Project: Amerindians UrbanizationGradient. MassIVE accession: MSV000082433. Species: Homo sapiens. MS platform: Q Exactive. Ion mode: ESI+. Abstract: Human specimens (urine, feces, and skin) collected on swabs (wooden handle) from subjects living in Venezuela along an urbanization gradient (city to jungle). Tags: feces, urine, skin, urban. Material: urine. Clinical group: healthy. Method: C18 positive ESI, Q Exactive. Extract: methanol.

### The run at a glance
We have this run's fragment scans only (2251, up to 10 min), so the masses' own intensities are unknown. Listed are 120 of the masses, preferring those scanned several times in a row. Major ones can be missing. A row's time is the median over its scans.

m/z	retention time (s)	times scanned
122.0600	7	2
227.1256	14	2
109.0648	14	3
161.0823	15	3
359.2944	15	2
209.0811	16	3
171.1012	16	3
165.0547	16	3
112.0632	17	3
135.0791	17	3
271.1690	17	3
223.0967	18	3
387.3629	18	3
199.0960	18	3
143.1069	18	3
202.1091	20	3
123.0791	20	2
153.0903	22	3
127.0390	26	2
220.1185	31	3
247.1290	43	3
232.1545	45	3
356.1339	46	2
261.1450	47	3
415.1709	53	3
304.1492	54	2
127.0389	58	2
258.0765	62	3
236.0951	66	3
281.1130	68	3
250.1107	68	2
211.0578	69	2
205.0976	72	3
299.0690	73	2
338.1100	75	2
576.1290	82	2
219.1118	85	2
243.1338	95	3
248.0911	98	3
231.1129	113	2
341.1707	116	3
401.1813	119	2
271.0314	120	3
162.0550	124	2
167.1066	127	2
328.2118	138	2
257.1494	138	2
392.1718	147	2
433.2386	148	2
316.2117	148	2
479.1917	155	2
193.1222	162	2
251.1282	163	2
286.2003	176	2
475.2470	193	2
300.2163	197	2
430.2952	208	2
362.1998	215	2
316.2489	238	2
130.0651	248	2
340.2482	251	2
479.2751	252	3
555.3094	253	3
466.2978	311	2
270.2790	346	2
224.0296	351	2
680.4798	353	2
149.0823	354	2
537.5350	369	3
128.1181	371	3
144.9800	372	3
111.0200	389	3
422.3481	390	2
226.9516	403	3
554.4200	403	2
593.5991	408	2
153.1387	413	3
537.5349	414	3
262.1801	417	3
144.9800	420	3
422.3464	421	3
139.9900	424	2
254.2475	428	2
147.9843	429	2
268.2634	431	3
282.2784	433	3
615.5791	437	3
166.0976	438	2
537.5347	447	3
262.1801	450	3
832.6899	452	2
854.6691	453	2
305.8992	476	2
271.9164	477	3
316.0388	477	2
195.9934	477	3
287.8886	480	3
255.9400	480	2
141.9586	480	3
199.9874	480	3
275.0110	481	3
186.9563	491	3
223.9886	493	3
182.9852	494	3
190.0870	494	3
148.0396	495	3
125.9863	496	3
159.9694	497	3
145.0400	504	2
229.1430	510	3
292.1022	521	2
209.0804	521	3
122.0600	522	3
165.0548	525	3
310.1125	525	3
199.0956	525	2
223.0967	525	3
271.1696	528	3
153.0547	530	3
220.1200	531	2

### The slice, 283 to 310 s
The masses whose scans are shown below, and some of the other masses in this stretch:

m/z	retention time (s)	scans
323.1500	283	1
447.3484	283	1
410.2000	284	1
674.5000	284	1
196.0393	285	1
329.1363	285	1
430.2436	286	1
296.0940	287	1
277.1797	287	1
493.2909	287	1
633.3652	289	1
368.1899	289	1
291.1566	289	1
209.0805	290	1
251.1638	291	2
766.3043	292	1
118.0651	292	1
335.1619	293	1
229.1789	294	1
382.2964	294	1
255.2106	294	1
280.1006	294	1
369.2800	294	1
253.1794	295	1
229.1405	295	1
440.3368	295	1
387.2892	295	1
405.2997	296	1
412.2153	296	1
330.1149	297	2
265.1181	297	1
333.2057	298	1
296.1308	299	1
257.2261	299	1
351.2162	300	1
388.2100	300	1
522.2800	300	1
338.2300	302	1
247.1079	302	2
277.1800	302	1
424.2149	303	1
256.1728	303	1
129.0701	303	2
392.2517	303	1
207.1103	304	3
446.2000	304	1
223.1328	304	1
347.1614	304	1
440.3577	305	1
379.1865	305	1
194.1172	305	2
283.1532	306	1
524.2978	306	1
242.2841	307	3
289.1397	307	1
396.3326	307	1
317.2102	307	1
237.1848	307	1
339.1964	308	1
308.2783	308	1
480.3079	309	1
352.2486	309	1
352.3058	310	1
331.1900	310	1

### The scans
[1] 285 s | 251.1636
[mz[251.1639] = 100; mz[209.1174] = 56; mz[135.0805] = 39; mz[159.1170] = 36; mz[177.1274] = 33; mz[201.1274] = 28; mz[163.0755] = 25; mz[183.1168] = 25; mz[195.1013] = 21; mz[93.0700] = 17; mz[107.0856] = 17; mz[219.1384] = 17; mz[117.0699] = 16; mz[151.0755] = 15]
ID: C15H23O3+; most likely C15H22O3 as [M+H]+. No structure assigned.
Peaks:
- 93.0700 C7H9+
- 107.0856 C8H11+
- 117.0699 C9H9+
- 135.0805 C9H11O+
- 151.0755 C9H11O2+
- 159.1170 C12H15+ loss of C3H8O3
- 163.0755 C10H11O2+ loss of C5H12O
- 177.1274 C12H17O+ loss of C3H6O2
- 183.1168 C14H15+
- 195.1013 C11H15O3+ loss of C4H8
- 201.1274 C14H17O+
- 209.1174 C12H17O3+ loss of C3H6
- 219.1384 C14H19O2+ loss of CH4O
- 251.1639 C15H23O3+ (precursor)

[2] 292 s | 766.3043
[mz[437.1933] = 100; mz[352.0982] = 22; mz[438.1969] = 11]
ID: Ion formula probably C39H45N5NaO10+.

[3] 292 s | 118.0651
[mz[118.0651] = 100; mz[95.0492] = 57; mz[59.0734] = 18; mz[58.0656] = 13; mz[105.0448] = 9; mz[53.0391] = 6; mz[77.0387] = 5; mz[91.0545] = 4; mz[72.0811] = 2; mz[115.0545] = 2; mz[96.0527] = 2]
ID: Ion formula probably C8H8N+.

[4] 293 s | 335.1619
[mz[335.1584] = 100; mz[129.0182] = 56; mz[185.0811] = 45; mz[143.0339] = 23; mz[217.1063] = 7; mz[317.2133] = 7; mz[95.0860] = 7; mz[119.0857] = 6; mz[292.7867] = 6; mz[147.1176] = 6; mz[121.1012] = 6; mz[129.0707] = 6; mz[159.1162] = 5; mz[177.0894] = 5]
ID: Small ions: 159.1162 C12H15+, 147.1176 C11H15+, 129.0707 C10H9+, 121.1012 C9H13+, 119.0857 C9H11+, 95.0860 C7H11+. Ranked ion formulas (unconfirmed): C15H28O6P+, score 0.26. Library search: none.

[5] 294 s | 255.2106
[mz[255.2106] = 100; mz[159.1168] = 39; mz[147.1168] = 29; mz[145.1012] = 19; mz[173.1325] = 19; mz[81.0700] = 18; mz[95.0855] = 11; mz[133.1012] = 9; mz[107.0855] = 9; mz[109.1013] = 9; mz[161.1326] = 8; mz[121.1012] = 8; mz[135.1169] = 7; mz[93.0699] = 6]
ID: The ion is C19H27+. Class: Steroids and steroid derivatives.
Peaks:
- 81.0700 C6H9+
- 93.0699 C7H9+
- 95.0855 C7H11+
- 107.0855 C8H11+
- 109.1013 C8H13+
- 121.1012 C9H13+
- 133.1012 C10H13+
- 135.1169 C10H15+
- 145.1012 C11H13+
- 147.1168 C11H15+
- 159.1168 C12H15+ loss of C7H12
- 161.1326 C12H17+ loss of C7H10
- 173.1325 C13H17+ loss of C6H10
- 255.2106 C19H27+ (precursor)

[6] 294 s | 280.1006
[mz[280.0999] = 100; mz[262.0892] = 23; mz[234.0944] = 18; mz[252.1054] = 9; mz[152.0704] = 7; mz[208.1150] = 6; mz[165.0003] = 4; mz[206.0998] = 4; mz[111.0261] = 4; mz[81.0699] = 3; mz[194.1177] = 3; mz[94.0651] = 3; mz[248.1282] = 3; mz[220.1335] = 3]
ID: Ion formula probably C14H18NO3S+.
Peaks:
- 81.0699 C6H9+
- 94.0651 C6H8N+
- 111.0261 C6H7S+
- 152.0704 C8H10NO2+
- 165.0003 C8H5O2S+
- 194.1177 C11H16NO2+ loss of C3H2OS
- 206.0998 C12H16NS+ loss of C2H2O3
- 208.1150 C12H18NS+ loss of C2O3
- 220.1335 C13H18NO2+ loss of COS
- 234.0944 C13H16NOS+ loss of CH2O2
- 248.1282 C14H18NO3+ loss of S
- 252.1054 C13H18NO2S+ loss of CO
- 262.0892 C14H16NO2S+ loss of H2O
- 280.0999 C14H18NO3S+ (precursor)

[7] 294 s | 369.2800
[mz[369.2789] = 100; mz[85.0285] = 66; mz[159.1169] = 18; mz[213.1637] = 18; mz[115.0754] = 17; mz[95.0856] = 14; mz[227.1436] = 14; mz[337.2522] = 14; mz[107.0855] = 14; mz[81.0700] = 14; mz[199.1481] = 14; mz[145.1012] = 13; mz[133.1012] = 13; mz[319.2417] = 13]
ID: C25H37O2+; most likely C25H40O4 as [M+H-2H2O]+. No structure assigned.
Peaks:
- 81.0700 C6H9+
- 85.0285 C4H5O2+
- 95.0856 C7H11+
- 107.0855 C8H11+
- 115.0754 C6H11O2+
- 133.1012 C10H13+
- 145.1012 C11H13+
- 159.1169 C12H15+
- 199.1481 C15H19+
- 213.1637 C16H21+
- 227.1436 C16H19O+
- 319.2417 C24H31+
- 337.2522 C24H33O+ loss of CH4O
- 369.2789 C25H37O2+ (precursor)

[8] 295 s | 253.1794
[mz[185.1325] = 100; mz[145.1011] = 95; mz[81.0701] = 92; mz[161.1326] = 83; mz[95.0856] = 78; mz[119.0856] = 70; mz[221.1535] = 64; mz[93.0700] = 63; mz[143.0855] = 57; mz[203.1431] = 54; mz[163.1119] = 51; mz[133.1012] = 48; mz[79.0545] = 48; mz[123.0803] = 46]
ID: C15H25O3+; most likely C15H24O3 as [M+H]+. No structure assigned.
Peaks:
- 79.0545 C6H7+
- 81.0701 C6H9+
- 93.0700 C7H9+
- 95.0856 C7H11+
- 119.0856 C9H11+
- 123.0803 C8H11O+
- 133.1012 C10H13+
- 161.1326 C12H17+ loss of C3H8O3
- 163.1119 C11H15O+ loss of C4H10O2
- 185.1325 C14H17+
- 203.1431 C14H19O+
- 221.1535 C14H21O2+ loss of CH4O

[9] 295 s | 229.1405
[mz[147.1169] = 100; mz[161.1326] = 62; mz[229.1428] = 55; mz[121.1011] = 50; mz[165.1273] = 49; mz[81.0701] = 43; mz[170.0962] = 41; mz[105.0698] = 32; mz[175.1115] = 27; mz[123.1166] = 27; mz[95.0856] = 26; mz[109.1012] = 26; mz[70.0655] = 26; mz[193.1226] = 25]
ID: No formula scored well. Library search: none.

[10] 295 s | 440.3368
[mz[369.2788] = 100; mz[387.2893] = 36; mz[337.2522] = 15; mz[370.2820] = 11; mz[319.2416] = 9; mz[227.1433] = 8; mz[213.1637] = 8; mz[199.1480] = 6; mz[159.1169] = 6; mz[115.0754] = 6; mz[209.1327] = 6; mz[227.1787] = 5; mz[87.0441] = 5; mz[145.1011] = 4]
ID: Level 3: C25H42O5 | [M+NH4]+ | Cholic Acid, Methyl Ester or isomer | COC(=O)CCC(C)C1CCC2C3C(O)CC4CC(O)CCC4(C)C3CC(O)C12C. Class: Lipids and lipid-like molecules / Steroids and steroid derivatives.
Peaks:
- 115.0754 C6H11O2+
- 159.1169 C12H15+
- 199.1480 C15H19+
- 209.1327 C16H17+
- 213.1637 C16H21+
- 337.2522 C24H33O+
- 369.2788 C25H37O2+
- 387.2893 C25H39O3+ loss of 2 H2O + NH3

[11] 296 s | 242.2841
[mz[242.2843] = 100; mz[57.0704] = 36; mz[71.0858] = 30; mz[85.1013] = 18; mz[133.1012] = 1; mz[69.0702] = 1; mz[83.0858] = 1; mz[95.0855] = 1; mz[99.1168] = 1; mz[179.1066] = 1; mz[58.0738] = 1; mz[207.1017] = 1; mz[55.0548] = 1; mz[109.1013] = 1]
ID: The ion is C16H36N+.
Peaks:
- 57.0704 C4H9+
- 71.0858 C5H11+
- 85.1013 C6H13+
- 242.2843 C16H36N+ (precursor)

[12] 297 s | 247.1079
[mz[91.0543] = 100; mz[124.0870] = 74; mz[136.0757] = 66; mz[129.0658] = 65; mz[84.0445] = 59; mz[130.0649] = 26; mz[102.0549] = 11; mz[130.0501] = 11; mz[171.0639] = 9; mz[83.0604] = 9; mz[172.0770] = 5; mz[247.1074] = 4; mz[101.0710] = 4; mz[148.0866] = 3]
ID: [M+H]+ of C13H14N2O3, probably Antineoplaston A10, O=C1CCC(NC(=O)Cc2ccccc2)C(=O)N1. Class: Carboxylic acids and derivatives.
Peaks:
- 83.0604 C4H7N2+
- 84.0445 C4H6NO+
- 91.0543 C7H7+ benzyl/tropylium
- 102.0549 C4H8NO2+
- 129.0658 C5H9N2O2+ (*NC1CCC(=O)NC1=O)
- 130.0501 C5H8NO3+
- 130.0649 C9H8N+
- 136.0757 C8H10NO+ (*NC(=O)Cc1ccccc1)
- 247.1074 C13H15N2O3+ (precursor)
Ranked candidates:
- Antineoplaston A10, O=C1CCC(NC(=O)Cc2ccccc2)C(=O)N1 as [M+H]+ 78%
- Phenylacetylglutamine, NC(=O)CCC(NC(=O)Cc1ccccc1)C(=O)O as [M+H-H2O]+ 14%
- something else 8%

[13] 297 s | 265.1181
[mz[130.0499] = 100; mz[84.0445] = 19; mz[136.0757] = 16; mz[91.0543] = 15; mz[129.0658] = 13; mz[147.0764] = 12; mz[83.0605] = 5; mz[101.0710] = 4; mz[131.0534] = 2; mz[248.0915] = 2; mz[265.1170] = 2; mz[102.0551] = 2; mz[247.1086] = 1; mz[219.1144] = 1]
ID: [M+H]+, C13H16N2O4, NC(=O)CCC(NC(=O)Cc1ccccc1)C(=O)O, Phenylacetylglutamine [level 2]. Compound class: Organic acids and derivatives / Carboxylic acids and derivatives.
Peaks:
- 83.0605 C4H7N2+
- 84.0445 C4H6NO+
- 91.0543 C7H7+ benzyl/tropylium
- 101.0710 C4H9N2O+
- 102.0551 C4H8NO2+
- 129.0658 C5H9N2O2+
- 130.0499 C5H8NO3+ (*C(CCC(N)=O)C(=O)O)
- 136.0757 C8H10NO+ (*NC(=O)Cc1ccccc1)
- 147.0764 C5H11N2O3+ (*NC(CCC(N)=O)C(=O)O)
- 247.1086 C13H15N2O3+ loss of H2O
- 248.0915 C13H14NO4+ loss of NH3
- 265.1170 C13H17N2O4+ (precursor)

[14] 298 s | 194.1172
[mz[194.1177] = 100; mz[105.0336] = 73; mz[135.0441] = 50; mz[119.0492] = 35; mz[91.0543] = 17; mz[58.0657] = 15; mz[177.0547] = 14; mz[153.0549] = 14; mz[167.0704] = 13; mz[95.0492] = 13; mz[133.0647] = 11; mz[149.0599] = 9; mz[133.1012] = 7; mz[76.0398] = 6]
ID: Ion formula probably C11H16NO2+.
Peaks:
- 58.0657 C3H8N+
- 76.0398 C2H6NO2+
- 91.0543 C7H7+
- 95.0492 C6H7O+ loss of C5H9NO
- 105.0336 C7H5O+ loss of C4H11NO
- 119.0492 C8H7O+ loss of C3H9NO
- 133.0647 C9H9O+ loss of C2H7NO
- 133.1012 C10H13+ loss of CH3NO2
- 135.0441 C8H7O2+ loss of C3H9N
- 149.0599 C9H9O2+ loss of C2H7N
- 194.1177 C11H16NO2+ (precursor)

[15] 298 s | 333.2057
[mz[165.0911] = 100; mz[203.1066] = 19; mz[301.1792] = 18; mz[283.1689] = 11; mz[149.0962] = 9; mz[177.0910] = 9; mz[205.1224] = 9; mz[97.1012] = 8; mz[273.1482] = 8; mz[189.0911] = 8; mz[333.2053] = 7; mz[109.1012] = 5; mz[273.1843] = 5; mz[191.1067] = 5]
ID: C20H29O4+; most likely C20H28O4 as [M+H]+. No structure assigned.
Peaks:
- 97.1012 C7H13+
- 109.1012 C8H13+
- 149.0962 C10H13O+
- 165.0911 C10H13O2+
- 177.0910 C11H13O2+
- 189.0911 C12H13O2+
- 191.1067 C12H15O2+
- 203.1066 C13H15O2+
- 205.1224 C13H17O2+
- 273.1482 C17H21O3+ loss of C3H8O
- 273.1843 C18H25O2+ loss of C2H4O2
- 283.1689 C19H23O2+
- 301.1792 C19H25O3+ loss of CH4O
- 333.2053 C20H29O4+ (precursor)

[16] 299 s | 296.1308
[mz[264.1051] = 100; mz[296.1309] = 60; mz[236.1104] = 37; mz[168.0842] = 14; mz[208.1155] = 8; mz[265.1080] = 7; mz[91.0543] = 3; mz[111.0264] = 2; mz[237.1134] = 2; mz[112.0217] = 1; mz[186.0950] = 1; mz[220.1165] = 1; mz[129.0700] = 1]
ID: Precursor loses CH4O to 264.1051, C2H4O2 to 236.1104. Ranked ion formulas (unconfirmed): C15H22NO3S+, score 0.83. Top candidate: [M+H]+ of C15H21NO3S. Assuming C15H22NO3S+: fragments: 264.1051 C14H18NO2S+, 236.1104 C13H18NOS+, 208.1155 C12H18NS+, 168.0842 C9H14NS+. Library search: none.

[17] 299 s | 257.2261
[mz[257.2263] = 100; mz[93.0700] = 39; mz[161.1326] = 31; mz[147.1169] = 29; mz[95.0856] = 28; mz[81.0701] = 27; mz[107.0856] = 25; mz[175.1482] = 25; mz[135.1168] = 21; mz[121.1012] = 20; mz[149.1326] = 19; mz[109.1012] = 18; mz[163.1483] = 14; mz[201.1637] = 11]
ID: The ion is C19H29+.
Peaks:
- 81.0701 C6H9+
- 93.0700 C7H9+
- 95.0856 C7H11+
- 107.0856 C8H11+
- 109.1012 C8H13+
- 121.1012 C9H13+
- 135.1168 C10H15+
- 147.1169 C11H15+
- 149.1326 C11H17+
- 161.1326 C12H17+ loss of C7H12
- 163.1483 C12H19+ loss of C7H10
- 175.1482 C13H19+ loss of C6H10
- 201.1637 C15H21+ loss of C4H8
- 257.2263 C19H29+ (precursor)
Ranked candidates:
- Androstane-3,17-diol, CC12CCC3C(CCC4CC(O)CCC43C)C1CCC2O as [M+H-2H2O]+ 8%
- CC12CCCC1C1CC=C3CC(O)CCC3(C)C1CC2 as [M+H-H2O]+ 8%
- CC12CCCC=C1CCC1C2CCC2(C)C(O)CCC12 as [M+H-H2O]+ 8%
- something else 76%

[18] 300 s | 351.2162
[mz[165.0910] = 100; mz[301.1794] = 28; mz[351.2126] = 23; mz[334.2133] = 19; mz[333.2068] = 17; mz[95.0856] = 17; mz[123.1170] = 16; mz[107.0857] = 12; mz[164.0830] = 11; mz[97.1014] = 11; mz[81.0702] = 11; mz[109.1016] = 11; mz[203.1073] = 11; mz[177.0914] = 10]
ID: The ion is C20H31O5+.
Peaks:
- 81.0702 C6H9+
- 95.0856 C7H11+
- 97.1014 C7H13+
- 107.0857 C8H11+
- 109.1016 C8H13+
- 123.1170 C9H15+
- 164.0830 C10H12O2+•
- 165.0910 C10H13O2+
- 177.0914 C11H13O2+
- 203.1073 C13H15O2+
- 301.1794 C19H25O3+
- 333.2068 C20H29O4+ loss of H2O
- 334.2133 C20H30O4+•
- 351.2126 C20H31O5+ (precursor)

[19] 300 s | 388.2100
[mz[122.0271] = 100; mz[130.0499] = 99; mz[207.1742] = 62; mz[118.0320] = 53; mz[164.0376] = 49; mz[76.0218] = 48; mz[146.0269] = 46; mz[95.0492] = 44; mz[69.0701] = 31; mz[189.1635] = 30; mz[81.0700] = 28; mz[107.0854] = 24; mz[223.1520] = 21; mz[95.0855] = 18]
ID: Small ions: 130.0499 C5H8NO3+, 107.0854 C8H11+, 95.0855 C7H11+, 95.0492 C6H7O+, 81.0700 C6H9+, 69.0701 C5H9+. No formula scored well. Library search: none.

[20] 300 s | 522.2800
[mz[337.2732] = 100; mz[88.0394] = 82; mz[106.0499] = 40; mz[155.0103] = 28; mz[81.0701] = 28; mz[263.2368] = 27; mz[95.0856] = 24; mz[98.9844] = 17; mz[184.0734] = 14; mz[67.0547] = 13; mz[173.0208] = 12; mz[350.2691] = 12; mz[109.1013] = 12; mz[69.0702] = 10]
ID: Tentatively the lipid LPS 18:2 (C24H44NO9P, [M+H]+).
Peaks:
- 67.0547 C5H7+
- 69.0702 C5H9+
- 81.0701 C6H9+
- 88.0394 C3H6NO2+
- 95.0856 C7H11+
- 98.9844 H4O4P+
- 106.0499 C3H8NO3+
- 109.1013 C8H13+
- 155.0103 C3H8O5P+
- 173.0208 C3H10O6P+
- 184.0734 C5H15NO4P+
- 263.2368 C18H31O+
- 337.2732 C21H37O3+
- 350.2691 C21H36NO3+

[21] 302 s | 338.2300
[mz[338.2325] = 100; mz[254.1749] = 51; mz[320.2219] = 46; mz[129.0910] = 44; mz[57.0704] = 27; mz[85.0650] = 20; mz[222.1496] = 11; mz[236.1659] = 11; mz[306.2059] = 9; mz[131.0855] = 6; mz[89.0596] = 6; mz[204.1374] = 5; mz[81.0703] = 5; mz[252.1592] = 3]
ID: Ion formula probably C19H32NO4+.
Peaks:
- 57.0704 C4H9+
- 81.0703 C6H9+
- 85.0650 C5H9O+
- 129.0910 C7H13O2+
- 131.0855 C10H11+
- 204.1374 C13H18NO+
- 222.1496 C13H20NO2+
- 252.1592 C14H22NO3+ loss of C5H10O
- 254.1749 C14H24NO3+ loss of C5H8O
- 306.2059 C18H28NO3+ loss of CH4O
- 320.2219 C19H30NO3+ loss of H2O
- 338.2325 C19H32NO4+ (precursor)

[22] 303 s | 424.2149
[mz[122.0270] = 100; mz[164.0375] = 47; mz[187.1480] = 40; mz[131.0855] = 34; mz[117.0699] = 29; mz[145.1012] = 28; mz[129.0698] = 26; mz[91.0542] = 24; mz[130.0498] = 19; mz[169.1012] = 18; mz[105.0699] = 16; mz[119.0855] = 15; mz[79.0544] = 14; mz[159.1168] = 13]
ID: C22H34NO5S+; most likely C22H33NO5S as [M+H]+. No structure assigned.
Peaks:
- 79.0544 C6H7+
- 91.0542 C7H7+
- 105.0699 C8H9+
- 117.0699 C9H9+
- 119.0855 C9H11+
- 122.0270 C3H8NO2S+
- 129.0698 C10H9+
- 130.0498 C5H8NO3+
- 131.0855 C10H11+
- 145.1012 C11H13+
- 159.1168 C12H15+
- 164.0375 C5H10NO3S+
- 169.1012 C13H13+
- 187.1480 C14H19+

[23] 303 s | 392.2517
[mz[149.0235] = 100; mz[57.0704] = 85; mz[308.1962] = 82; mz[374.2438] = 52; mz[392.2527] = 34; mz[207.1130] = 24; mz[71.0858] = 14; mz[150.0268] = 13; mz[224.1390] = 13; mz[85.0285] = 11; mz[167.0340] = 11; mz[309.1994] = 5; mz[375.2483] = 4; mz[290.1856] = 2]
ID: C21H34N3O4+; most likely C21H33N3O4 as [M+H]+. No structure assigned.
Peaks:
- 57.0704 C4H9+
- 71.0858 C5H11+
- 85.0285 C4H5O2+
- 149.0235 C8H5O3+
- 167.0340 C8H7O4+
- 207.1130 C11H15N2O2+
- 224.1390 C11H18N3O2+
- 308.1962 C16H26N3O3+ loss of C5H8O
- 374.2438 C21H32N3O3+ loss of H2O
- 392.2527 C21H34N3O4+ (precursor)
Ranked candidates for C21H33N3O4 [M+H]+:
- CC(C)(C)C(=O)Nc1cc(NC(=O)C(C)(C)C)c(O)c(NC(=O)C(C)(C)C)c1 (in silico) 19%
- something else 81%

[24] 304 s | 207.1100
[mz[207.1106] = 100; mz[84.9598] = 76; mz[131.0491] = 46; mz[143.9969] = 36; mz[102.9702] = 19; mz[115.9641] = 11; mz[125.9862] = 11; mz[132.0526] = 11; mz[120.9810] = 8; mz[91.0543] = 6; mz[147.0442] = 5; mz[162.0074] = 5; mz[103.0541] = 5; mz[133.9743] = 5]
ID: Ion formula probably C9H16N2NaO2+. This ion alone may not settle the call. Some main peaks are unassigned, so the spectrum may be mixed.

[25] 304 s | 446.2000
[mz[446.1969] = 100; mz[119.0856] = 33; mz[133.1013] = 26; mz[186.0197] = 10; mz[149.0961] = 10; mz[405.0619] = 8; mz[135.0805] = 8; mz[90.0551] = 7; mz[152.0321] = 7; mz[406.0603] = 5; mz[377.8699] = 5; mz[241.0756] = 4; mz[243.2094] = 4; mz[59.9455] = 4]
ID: Small ions: 149.0961 C10H13O+, 135.0805 C9H11O+, 133.1013 C10H13+, 119.0856 C9H11+, 90.0551 C3H8NO2+. No formula scored well. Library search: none.

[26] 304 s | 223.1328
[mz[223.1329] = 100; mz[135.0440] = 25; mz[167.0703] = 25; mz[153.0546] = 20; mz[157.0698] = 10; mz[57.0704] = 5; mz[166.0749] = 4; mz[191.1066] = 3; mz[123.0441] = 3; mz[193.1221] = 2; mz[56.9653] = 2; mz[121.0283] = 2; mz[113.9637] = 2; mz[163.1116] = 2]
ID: The ion is C13H19O3+.
Peaks:
- 57.0704 C4H9+
- 121.0283 C7H5O2+
- 123.0441 C7H7O2+
- 135.0440 C8H7O2+ loss of C5H12O
- 153.0546 C8H9O3+ loss of C5H10
- 163.1116 C11H15O+ loss of C2H4O2
- 167.0703 C9H11O3+ loss of C4H8
- 191.1066 C12H15O2+ loss of CH4O
- 193.1221 C12H17O2+ loss of CH2O
- 223.1329 C13H19O3+ (precursor)

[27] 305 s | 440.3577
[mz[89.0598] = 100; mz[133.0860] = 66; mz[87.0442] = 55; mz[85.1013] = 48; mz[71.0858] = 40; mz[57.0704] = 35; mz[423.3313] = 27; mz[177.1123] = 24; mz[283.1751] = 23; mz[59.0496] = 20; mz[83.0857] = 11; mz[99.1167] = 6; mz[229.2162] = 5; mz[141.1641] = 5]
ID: C22H50NO7+; most likely C22H46O7 as [M+NH4]+. No structure assigned. Class: Organooxygen compounds.
Peaks:
- 57.0704 C4H9+
- 59.0496 C3H7O+
- 71.0858 C5H11+
- 83.0857 C6H11+
- 85.1013 C6H13+
- 87.0442 C4H7O2+
- 89.0598 C4H9O2+
- 99.1167 C7H15+
- 133.0860 C6H13O3+
- 141.1641 C10H21+
- 177.1123 C8H17O4+
- 229.2162 C14H29O2+
- 283.1751 C12H27O7+
- 423.3313 C22H47O7+ loss of NH3
Ranked candidates for C22H46O7 [M+NH4]+:
- CCCCCCCCCCOCCOCCOCCOCCOCCOCCO 44%
- CC(C)CCCCCCCOCCOCCOCCOCCOCCOCCO 7%
- something else 49%

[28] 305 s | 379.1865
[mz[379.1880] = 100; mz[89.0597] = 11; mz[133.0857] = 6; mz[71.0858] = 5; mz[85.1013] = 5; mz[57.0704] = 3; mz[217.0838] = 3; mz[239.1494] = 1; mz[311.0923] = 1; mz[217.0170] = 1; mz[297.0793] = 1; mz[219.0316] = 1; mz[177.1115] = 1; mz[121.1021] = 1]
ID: Ion formula probably C22H28NaO4+.
Peaks:
- 57.0704 C4H9+
- 71.0858 C5H11+
- 85.1013 C6H13+
- 121.1021 C9H13+
- 217.0838 C11H14NaO3+
- 379.1880 C22H28NaO4+ (precursor)

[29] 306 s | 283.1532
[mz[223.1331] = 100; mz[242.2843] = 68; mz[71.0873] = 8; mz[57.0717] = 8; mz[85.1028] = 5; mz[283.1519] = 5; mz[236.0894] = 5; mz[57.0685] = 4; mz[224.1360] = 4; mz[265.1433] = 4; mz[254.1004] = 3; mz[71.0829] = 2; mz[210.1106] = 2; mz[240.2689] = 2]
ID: Ion formula probably C15H23O5+. This spectrum alone may not be enough to confirm it.
Peaks:
- 223.1331 C13H19O3+ loss of C2H4O2
- 283.1519 C15H23O5+ (precursor)

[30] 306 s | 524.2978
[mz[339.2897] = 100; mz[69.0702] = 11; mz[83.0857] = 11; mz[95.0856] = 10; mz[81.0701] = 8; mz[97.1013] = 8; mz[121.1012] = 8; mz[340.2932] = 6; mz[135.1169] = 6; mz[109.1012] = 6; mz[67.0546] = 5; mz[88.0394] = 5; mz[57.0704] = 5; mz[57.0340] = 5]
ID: The ion is C24H47NO9P+. Class: Glycerophospholipids.
Peaks:
- 57.0340 C3H5O+
- 57.0704 C4H9+
- 67.0546 C5H7+
- 69.0702 C5H9+
- 81.0701 C6H9+
- 83.0857 C6H11+
- 88.0394 C3H6NO2+
- 95.0856 C7H11+
- 97.1013 C7H13+
- 109.1012 C8H13+
- 121.1012 C9H13+
- 135.1169 C10H15+
- 339.2897 C21H39O3+

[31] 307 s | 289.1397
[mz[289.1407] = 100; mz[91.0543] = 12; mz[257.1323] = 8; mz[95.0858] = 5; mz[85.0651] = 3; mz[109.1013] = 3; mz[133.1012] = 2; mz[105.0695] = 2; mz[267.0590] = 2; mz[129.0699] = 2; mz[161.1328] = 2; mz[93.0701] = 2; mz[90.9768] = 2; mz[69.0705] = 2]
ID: Ion formula probably C15H22NaO4+. This ion alone may not settle the call.
Peaks:
- 69.0705 C5H9+
- 85.0651 C5H9O+
- 91.0543 C7H7+
- 93.0701 C7H9+
- 95.0858 C7H11+
- 105.0695 C8H9+
- 109.1013 C8H13+
- 129.0699 C10H9+
- 133.1012 C10H13+
- 161.1328 C12H17+
- 289.1407 C15H22NaO4+ (precursor)

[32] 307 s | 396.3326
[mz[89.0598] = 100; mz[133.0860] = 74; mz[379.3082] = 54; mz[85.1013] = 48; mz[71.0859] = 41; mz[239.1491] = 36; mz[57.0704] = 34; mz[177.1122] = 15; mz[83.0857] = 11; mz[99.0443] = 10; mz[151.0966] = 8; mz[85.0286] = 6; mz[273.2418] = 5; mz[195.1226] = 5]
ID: [M+NH4]+ of C20H42O6; a weak lead is 2-[2-[2-[2-(2-decoxyethoxy)ethoxy]ethoxy]ethoxy]ethanol, CCCCCCCCCCOCCOCCOCCOCCOCCO or something close to it. Class: Organooxygen compounds.
Peaks:
- 57.0704 C4H9+
- 71.0859 C5H11+
- 83.0857 C6H11+
- 85.0286 C4H5O2+
- 85.1013 C6H13+
- 89.0598 C4H9O2+
- 99.0443 C5H7O2+
- 133.0860 C6H13O3+
- 151.0966 C6H15O4+
- 177.1122 C8H17O4+
- 195.1226 C8H19O5+
- 239.1491 C10H23O6+

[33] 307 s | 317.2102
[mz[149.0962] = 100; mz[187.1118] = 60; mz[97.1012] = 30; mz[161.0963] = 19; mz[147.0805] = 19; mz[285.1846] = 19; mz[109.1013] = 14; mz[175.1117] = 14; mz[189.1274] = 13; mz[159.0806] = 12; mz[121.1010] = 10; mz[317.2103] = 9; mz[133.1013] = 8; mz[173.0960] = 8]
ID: The ion is C20H29O3+.
Peaks:
- 97.1012 C7H13+
- 109.1013 C8H13+
- 121.1010 C9H13+
- 133.1013 C10H13+
- 147.0805 C10H11O+
- 149.0962 C10H13O+
- 159.0806 C11H11O+
- 161.0963 C11H13O+
- 173.0960 C12H13O+
- 175.1117 C12H15O+
- 187.1118 C13H15O+
- 189.1274 C13H17O+
- 285.1846 C19H25O2+ loss of CH4O
- 317.2103 C20H29O3+ (precursor)

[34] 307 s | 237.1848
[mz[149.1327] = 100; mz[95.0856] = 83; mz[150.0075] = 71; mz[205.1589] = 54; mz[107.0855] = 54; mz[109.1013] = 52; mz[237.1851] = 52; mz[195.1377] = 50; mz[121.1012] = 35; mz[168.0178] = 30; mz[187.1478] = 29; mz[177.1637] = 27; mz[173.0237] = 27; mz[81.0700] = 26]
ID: C15H25O2+; most likely C15H24O2 as [M+H]+. No structure assigned.
Peaks:
- 81.0700 C6H9+
- 95.0856 C7H11+
- 107.0855 C8H11+
- 109.1013 C8H13+
- 121.1012 C9H13+
- 149.1327 C11H17+ loss of C4H8O2
- 177.1637 C13H21+ loss of C2H4O2
- 187.1478 C14H19+
- 195.1377 C12H19O2+ loss of C3H6
- 205.1589 C14H21O+ loss of CH4O
- 237.1851 C15H25O2+ (precursor)

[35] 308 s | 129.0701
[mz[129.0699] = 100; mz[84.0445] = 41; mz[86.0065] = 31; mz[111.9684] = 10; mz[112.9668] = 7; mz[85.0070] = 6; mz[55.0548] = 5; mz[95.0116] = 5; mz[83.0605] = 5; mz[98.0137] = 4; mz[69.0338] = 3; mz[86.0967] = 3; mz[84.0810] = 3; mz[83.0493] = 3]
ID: Ion formula probably C10H9+.

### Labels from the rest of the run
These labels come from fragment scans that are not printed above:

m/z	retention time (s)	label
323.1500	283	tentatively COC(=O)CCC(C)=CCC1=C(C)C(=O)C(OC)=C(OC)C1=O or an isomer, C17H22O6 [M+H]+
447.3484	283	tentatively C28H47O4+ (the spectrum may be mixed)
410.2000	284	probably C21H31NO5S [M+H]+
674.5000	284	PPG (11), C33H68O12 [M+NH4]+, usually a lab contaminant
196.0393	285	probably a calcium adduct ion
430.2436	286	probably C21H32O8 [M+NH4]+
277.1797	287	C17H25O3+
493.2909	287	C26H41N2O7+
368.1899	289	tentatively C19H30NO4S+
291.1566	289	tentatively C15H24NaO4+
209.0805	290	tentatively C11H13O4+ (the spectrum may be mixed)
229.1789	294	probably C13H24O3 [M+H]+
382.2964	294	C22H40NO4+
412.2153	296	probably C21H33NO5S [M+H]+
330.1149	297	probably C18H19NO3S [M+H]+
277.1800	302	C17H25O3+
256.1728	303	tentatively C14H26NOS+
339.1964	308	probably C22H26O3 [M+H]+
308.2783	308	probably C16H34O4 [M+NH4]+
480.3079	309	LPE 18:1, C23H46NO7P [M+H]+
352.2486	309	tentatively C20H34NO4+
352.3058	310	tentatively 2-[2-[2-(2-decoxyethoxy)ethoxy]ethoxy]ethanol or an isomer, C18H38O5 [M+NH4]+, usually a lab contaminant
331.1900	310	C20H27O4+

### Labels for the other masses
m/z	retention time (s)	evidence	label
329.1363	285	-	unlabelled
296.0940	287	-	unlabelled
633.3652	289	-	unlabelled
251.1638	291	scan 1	probably C15H22O3 [M+H]+
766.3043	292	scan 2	tentatively C39H45N5NaO10+
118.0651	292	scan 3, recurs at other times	tentatively C8H8N+ (perhaps background, or a peak's tail)
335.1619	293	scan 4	unlabelled
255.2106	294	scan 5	C19H27+
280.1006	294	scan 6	tentatively C14H18NO3S+
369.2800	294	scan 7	probably C25H40O4 [M+H-2H2O]+
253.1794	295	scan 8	probably C15H24O3 [M+H]+
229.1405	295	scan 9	unlabelled
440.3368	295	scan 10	tentatively Cholic Acid, Methyl Ester or an isomer, C25H42O5 [M+NH4]+
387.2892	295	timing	probably [M+H-2H2O]+ of the molecule that gives 440.3368 (tentatively Cholic Acid, Methyl Ester or an isomer)
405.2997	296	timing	probably [M+H-H2O]+ of the molecule that gives 440.3368 (tentatively Cholic Acid, Methyl Ester or an isomer)
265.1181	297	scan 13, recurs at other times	putatively Phenylacetylglutamine, C13H16N2O4 [M+H]+ (perhaps background, or a peak's tail)
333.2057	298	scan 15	probably C20H28O4 [M+H]+
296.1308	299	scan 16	unlabelled
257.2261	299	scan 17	C19H29+
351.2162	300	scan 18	C20H31O5+
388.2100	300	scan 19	unlabelled
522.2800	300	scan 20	tentatively LPS 18:2, C24H44NO9P [M+H]+
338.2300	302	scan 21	tentatively C19H32NO4+
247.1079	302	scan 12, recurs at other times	likely Antineoplaston A10, C13H14N2O3 [M+H]+ (perhaps background, or a peak's tail)
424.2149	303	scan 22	probably C22H33NO5S [M+H]+
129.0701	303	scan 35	tentatively C10H9+
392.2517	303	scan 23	probably C21H33N3O4 [M+H]+
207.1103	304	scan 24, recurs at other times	tentatively C9H16N2NaO2+ (the spectrum may be mixed) (perhaps background, or a peak's tail)
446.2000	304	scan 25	unlabelled
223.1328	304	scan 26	C13H19O3+
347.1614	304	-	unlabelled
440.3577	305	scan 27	probably C22H46O7 [M+NH4]+
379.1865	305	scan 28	tentatively C22H28NaO4+
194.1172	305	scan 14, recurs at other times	tentatively C11H16NO2+ (perhaps background, or a peak's tail)
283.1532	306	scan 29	tentatively C15H23O5+
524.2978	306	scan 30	C24H47NO9P+
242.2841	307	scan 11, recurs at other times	C16H36N+ (perhaps background, or a peak's tail)
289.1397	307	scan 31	tentatively C15H22NaO4+
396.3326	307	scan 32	tentatively 2-[2-[2-[2-(2-decoxyethoxy)ethoxy]ethoxy]ethoxy]ethanol or an isomer, C20H42O6 [M+NH4]+, usually a lab contaminant
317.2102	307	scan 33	C20H29O3+
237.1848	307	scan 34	probably C15H24O2 [M+H]+

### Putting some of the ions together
- At 295 s, 3 masses probably come from one molecule, tentatively Cholic Acid, Methyl Ester or an isomer (C25H42O5): 440.3368 [M+NH4]+, 405.2997 [M+H-H2O]+ and 387.2892 [M+H-2H2O]+.